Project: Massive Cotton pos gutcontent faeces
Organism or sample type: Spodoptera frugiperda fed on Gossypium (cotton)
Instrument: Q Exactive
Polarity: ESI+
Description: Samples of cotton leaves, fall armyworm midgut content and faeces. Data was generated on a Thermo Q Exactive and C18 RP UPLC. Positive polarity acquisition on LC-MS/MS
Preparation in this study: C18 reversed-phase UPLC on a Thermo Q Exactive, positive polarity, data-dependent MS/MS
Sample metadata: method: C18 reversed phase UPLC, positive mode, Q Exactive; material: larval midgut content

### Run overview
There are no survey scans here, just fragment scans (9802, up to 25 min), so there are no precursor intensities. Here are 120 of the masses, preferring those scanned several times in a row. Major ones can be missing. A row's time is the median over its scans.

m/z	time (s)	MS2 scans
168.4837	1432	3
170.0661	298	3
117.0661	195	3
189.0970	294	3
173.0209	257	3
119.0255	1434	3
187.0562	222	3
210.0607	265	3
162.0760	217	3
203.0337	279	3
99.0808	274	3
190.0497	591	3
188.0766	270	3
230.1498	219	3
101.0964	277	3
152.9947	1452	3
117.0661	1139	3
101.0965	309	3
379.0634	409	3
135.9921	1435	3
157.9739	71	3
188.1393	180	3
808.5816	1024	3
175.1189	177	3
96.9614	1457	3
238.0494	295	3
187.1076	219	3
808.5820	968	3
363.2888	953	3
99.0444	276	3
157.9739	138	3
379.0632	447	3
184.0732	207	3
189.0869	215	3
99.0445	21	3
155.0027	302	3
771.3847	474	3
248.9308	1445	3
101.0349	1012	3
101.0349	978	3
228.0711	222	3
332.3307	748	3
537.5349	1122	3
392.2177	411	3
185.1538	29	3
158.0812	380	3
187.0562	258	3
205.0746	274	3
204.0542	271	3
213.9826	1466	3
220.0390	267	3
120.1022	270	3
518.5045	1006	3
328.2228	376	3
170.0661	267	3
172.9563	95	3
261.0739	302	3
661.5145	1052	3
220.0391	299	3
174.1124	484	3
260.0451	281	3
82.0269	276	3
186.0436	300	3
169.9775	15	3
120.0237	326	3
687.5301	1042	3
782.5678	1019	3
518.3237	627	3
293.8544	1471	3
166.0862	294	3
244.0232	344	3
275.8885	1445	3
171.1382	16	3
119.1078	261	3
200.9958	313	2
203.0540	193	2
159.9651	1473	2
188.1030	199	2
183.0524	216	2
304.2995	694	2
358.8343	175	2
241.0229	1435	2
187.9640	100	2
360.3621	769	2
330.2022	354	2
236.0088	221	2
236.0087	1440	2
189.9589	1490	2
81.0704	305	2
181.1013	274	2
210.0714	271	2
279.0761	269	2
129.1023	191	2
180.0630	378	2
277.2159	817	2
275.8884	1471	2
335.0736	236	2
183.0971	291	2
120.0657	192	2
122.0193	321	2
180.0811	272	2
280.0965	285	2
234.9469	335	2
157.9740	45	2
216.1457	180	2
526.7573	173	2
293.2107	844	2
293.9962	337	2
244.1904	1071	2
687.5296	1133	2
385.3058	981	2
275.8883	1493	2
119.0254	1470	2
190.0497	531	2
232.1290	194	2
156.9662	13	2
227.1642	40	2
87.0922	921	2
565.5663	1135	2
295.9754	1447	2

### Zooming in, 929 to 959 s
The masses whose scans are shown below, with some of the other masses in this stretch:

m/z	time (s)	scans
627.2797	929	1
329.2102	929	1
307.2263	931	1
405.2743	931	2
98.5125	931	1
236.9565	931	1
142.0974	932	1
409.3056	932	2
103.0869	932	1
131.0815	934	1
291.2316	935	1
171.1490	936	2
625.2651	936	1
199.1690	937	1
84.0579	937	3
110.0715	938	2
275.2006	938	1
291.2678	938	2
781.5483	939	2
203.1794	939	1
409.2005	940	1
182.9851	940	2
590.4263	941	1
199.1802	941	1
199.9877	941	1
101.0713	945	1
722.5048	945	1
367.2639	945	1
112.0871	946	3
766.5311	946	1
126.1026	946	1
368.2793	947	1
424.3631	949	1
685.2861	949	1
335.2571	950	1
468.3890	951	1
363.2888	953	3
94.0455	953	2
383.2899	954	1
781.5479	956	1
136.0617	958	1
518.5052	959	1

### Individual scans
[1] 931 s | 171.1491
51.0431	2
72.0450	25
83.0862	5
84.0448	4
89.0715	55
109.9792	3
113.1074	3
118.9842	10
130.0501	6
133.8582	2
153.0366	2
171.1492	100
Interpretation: [M+H]+ of C9H18N2O; a weak lead is 3-Cyclohexyl-1,1-dimethylurea, CN(C)C(=O)NC1CCCCC1 or something close to it.
Annotated peaks:
- 171.1492 C9H19N2O+ precursor
- 113.1074 C6H13N2+ (C3H6O lost)
- 89.0715 C3H9N2O+ (C6H10 lost)
- 84.0448 C4H6NO+ (C5H13N lost)
- 83.0862 C6H11+ (C3H8N2O lost)
- 72.0450 C3H6NO+ (C6H13N lost)
Structure candidates for C9H18N2O [M+H]+, most likely first:
- 3-Cyclohexyl-1,1-dimethylurea, CN(C)C(=O)NC1CCCCC1 (32%)
- other (68%)

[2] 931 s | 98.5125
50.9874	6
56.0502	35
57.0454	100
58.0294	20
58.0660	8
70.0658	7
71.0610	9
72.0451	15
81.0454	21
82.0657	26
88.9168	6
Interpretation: No annotation.

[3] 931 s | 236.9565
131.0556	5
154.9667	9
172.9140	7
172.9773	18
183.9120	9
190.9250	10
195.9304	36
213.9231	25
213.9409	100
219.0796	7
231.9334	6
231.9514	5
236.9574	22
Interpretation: Reads as inorganic or metal-containing ion.

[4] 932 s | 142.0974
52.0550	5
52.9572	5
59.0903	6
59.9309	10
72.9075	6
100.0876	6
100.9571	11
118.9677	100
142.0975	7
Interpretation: Ion formula C6H12N3O+; adduct and structure open. Another ion of the same compound would help confirm this. Some main peaks are unassigned, so the spectrum may be mixed.

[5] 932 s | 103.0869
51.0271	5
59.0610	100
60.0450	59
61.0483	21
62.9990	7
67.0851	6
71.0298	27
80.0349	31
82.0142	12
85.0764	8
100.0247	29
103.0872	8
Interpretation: Likely formula C4H10N2O ([M+H]+, ion C4H11N2O+).
Annotated peaks:
- 103.0872 C4H11N2O+ precursor
- 85.0764 C4H9N2+ (H2O lost)
- 60.0450 C2H6NO+ (C2H5N lost)
- 59.0610 C2H7N2+ (C2H4O lost)
Structure candidates for C4H10N2O [M+H]+, most likely first:
- 3,5-dimethyl-1,2,4-oxadiazolidine, CC1NOC(C)N1 (18%)
- 2,5-dimethyl-1,3,4-oxadiazolidine, CC1NNC(C)O1 (7%)
- other (75%)

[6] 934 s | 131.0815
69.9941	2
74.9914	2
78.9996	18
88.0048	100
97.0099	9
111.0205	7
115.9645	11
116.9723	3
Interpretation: Best ion formula, uncertain: C5H11N2O2+. Another ion of the same compound would help confirm this. Some main peaks are unassigned, so the spectrum may be mixed.

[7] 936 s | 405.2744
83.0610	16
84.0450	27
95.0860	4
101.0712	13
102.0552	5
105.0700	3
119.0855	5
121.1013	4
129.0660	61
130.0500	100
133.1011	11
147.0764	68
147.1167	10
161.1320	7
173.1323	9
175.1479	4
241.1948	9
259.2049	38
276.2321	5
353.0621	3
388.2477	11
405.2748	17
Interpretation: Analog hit: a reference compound | CCCCCCCCCCCC(=O)NC(CCC(N)=O)C(=O)O | [M+H]+ | delta +76.0313 | +C6H4. Likely C23H36N2O4, observed as [M+H]+. Treat the relationship as a lead only.
Annotated peaks:
- 405.2748 C23H37N2O4+ precursor
- 276.2321 C18H30NO+
- 173.1323 C13H17+
- 161.1320 C12H17+
- 147.1167 C11H15+
- 147.0764 C5H11N2O3+
- 133.1011 C10H13+
- 130.0500 C5H8NO3+
- 129.0660 C5H9N2O2+
- 102.0552 C4H8NO2+
- 101.0712 C4H9N2O+
- 95.0860 C7H11+
- 84.0450 C4H6NO+
- 83.0610 C4H7N2+

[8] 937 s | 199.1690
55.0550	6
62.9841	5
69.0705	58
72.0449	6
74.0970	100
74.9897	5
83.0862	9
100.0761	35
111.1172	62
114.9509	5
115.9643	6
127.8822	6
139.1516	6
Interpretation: Likely formula C12H22O2 ([M+H]+, ion C12H23O2+).

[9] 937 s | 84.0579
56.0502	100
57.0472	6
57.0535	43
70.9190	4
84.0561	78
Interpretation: Likely formula C3H5N3 ([M+H]+, ion C3H6N3+).

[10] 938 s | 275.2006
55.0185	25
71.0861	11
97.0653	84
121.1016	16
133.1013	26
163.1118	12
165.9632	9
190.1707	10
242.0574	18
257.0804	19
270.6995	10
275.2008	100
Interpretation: Ion formula C18H27O2+; adduct and structure open.
Annotated peaks:
- 275.2008 C18H27O2+ precursor
- 163.1118 C11H15O+
- 133.1013 C10H13+
- 121.1016 C9H13+
- 97.0653 C6H9O+
- 71.0861 C5H11+
- 55.0185 C3H3O+
Structure candidates for C18H26O2 [M+H]+, most likely first:
- CC12CCC(=O)C=C1C1(C)CCC(=O)C(C)(C)C1CC2 (22%)
- CC12CCC3C(CCC4=CC(=O)CCC43C)C1CCO2 (14%)
- CC1CC2(C)CCC(=O)C=C2C2(C)CCC(=O)C(C)C12 (10%)
- CC12CCOC1C1CCC3=CC(=O)CCC3(C)C1CC2 (9%)
- CC12CCC(=O)C=C1CC1C2CCC2(C)C(O)CCC12 (7%)
- other (38%)

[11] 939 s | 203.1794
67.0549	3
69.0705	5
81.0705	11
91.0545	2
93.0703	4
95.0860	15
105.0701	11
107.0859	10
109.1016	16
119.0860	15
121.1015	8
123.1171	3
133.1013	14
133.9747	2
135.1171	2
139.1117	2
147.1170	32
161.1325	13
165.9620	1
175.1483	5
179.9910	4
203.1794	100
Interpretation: Ion formula C15H23+; adduct and structure open.
Annotated peaks:
- 203.1794 C15H23+ precursor
- 175.1483 C13H19+ (C2H4 lost)
- 161.1325 C12H17+ (C3H6 lost)
- 147.1170 C11H15+ (C4H8 lost)
- 135.1171 C10H15+ (C5H8 lost)
- 133.1013 C10H13+ (C5H10 lost)
- 123.1171 C9H15+ (C6H8 lost)
- 121.1015 C9H13+ (C6H10 lost)
- 119.0860 C9H11+ (C6H12 lost)
- 109.1016 C8H13+ (C7H10 lost)
- 107.0859 C8H11+ (C7H12 lost)
- 105.0701 C8H9+ (C7H14 lost)
- 95.0860 C7H11+
- 93.0703 C7H9+
- 91.0545 C7H7+
- 81.0705 C6H9+
- 69.0705 C5H9+
- 67.0549 C5H7+

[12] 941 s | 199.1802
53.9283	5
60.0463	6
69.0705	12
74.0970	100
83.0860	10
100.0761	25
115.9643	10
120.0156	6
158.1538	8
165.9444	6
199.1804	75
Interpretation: Likely formula C11H22N2O ([M+H]+, ion C11H23N2O+). Likely class: Organic carbonic acids and derivatives.
Annotated peaks:
- 199.1804 C11H23N2O+ precursor
- 158.1538 C9H20NO+ (C2H3N lost)
- 100.0761 C5H10NO+ (C6H13N lost)
- 83.0860 C6H11+
- 74.0970 C4H12N+
- 69.0705 C5H9+
Structure candidates for C11H22N2O [M+H]+, most likely first:
- 3-cyclohexyl-1,1-diethylurea, CCN(CC)C(=O)NC1CCCCC1 (20%)
- other (80%)

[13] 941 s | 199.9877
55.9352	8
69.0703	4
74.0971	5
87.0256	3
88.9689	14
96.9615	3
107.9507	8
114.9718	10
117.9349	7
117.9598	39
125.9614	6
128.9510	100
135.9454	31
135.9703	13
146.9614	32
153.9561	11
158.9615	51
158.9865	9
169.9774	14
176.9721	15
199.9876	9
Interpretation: Reads as inorganic or metal-containing ion.

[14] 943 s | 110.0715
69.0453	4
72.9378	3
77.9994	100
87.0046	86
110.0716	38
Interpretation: Ion formula C5H8N3+; adduct and structure open. This scan alone may not settle the call. Some main peaks are unassigned, so the spectrum may be mixed.

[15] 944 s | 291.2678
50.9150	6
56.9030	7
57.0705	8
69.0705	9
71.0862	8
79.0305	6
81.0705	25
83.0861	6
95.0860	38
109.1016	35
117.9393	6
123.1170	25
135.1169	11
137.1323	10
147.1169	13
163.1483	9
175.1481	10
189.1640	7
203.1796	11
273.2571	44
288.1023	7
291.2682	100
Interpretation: Ion formula C20H35O+; adduct and structure open. Likely class: Prenol lipids.
Annotated peaks:
- 291.2682 C20H35O+ precursor
- 203.1796 C15H23+ (C5H12O lost)
- 189.1640 C14H21+
- 175.1481 C13H19+
- 163.1483 C12H19+
- 147.1169 C11H15+
- 137.1323 C10H17+
- 135.1169 C10H15+
- 123.1170 C9H15+
- 109.1016 C8H13+
- 95.0860 C7H11+
- 83.0861 C6H11+
- 81.0705 C6H9+
- 71.0862 C5H11+
- 69.0705 C5H9+
- 57.0705 C4H9+

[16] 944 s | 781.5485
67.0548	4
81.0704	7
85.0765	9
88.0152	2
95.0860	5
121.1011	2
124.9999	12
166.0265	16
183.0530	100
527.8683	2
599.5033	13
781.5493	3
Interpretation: Small ions: 95.0860 C7H11+, 85.0765 C4H9N2+, 81.0704 C6H9+.

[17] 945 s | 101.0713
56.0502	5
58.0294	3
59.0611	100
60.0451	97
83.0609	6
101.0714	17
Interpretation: Ion formula C4H9N2O+; adduct and structure open.
Annotated peaks:
- 101.0714 C4H9N2O+ precursor
- 83.0609 C4H7N2+ (H2O lost)
- 60.0451 C2H6NO+ (C2H3N lost)
- 59.0611 C2H7N2+ (C2H2O lost)
- 56.0502 C3H6N+ (CH3NO lost)

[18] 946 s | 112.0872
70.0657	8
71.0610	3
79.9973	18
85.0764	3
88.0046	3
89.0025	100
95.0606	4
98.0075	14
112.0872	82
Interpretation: Likely formula C5H9N3 ([M+H]+, ion C5H10N3+). Some main peaks are unassigned, so the spectrum may be mixed.

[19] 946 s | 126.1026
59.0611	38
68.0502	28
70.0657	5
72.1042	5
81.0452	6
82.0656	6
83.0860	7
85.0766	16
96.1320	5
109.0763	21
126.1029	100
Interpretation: Ion formula C6H12N3+; adduct and structure open.
Annotated peaks:
- 126.1029 C6H12N3+ precursor
- 109.0763 C6H9N2+ (NH3 lost)
- 85.0766 C4H9N2+ (C2H3N lost)
- 82.0656 C5H8N+ (CH4N2 lost)
- 81.0452 C4H5N2+ (C2H7N lost)
- 70.0657 C4H8N+ (C2H4N2 lost)
- 68.0502 C4H6N+ (C2H6N2 lost)
- 59.0611 C2H7N2+ (C4H5N lost)

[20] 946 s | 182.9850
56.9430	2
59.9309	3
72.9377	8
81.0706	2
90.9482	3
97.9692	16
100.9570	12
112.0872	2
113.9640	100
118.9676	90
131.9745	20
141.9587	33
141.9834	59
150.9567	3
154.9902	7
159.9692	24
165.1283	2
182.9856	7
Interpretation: Reads as iron adduct ion (FeC5H7N2O2+).

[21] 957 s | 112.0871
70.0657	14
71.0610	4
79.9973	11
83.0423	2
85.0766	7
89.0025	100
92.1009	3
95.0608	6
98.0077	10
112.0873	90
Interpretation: Likely formula C5H9N3 ([M+H]+, ion C5H10N3+).

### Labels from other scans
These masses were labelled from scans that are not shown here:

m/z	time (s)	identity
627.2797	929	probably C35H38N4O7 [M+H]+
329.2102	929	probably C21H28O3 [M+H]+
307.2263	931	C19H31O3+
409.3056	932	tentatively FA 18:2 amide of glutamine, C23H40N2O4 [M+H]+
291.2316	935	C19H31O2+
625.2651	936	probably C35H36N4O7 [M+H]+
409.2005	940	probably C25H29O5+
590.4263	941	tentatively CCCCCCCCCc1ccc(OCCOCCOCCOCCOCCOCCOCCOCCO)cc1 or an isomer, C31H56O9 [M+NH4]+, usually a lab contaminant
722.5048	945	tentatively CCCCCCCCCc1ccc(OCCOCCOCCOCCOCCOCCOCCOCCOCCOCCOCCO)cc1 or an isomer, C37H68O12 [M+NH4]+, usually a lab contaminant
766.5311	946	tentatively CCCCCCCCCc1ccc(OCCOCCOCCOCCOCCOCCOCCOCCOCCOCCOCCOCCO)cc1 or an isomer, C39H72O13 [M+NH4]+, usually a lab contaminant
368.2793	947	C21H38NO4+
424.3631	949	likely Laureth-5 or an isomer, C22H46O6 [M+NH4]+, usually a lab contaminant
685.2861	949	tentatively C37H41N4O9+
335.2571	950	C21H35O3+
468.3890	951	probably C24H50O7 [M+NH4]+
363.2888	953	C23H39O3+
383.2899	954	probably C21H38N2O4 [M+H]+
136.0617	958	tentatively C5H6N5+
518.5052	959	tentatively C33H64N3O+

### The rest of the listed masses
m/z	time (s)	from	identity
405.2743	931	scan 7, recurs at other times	probably C23H36N2O4 [M+H]+ (perhaps background, or a peak's tail)
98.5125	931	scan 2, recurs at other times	unknown (perhaps background, or a peak's tail)
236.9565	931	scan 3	probably an inorganic or metal-containing ion
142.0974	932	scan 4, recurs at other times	probably C6H12N3O+ (the spectrum may be mixed) (perhaps background, or a peak's tail)
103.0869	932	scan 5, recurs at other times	probably C4H10N2O [M+H]+ (perhaps background, or a peak's tail)
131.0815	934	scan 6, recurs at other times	tentatively C5H11N2O2+ (the spectrum may be mixed) (perhaps background, or a peak's tail)
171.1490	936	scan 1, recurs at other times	tentatively 3-Cyclohexyl-1,1-dimethylurea or an isomer, C9H18N2O [M+H]+ (perhaps background, or a peak's tail)
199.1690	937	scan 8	probably C12H22O2 [M+H]+
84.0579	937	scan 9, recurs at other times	probably C3H5N3 [M+H]+ (perhaps background, or a peak's tail)
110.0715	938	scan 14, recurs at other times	probably C5H8N3+ (the spectrum may be mixed) (perhaps background, or a peak's tail)
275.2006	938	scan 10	C18H27O2+
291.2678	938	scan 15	C20H35O+
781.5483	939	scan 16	unknown
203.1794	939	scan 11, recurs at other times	C15H23+ (perhaps background, or a peak's tail)
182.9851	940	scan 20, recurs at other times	probably an iron adduct ion (perhaps background, or a peak's tail)
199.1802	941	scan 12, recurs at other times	probably C11H22N2O [M+H]+ (perhaps background, or a peak's tail)
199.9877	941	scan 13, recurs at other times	probably an inorganic or metal-containing ion (perhaps background, or a peak's tail)
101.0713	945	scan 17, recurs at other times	C4H9N2O+ (perhaps background, or a peak's tail)
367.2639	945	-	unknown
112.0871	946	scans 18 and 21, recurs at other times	probably C5H9N3 [M+H]+ (the spectrum may be mixed) (perhaps background, or a peak's tail)
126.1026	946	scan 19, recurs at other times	C6H12N3+ (perhaps background, or a peak's tail)
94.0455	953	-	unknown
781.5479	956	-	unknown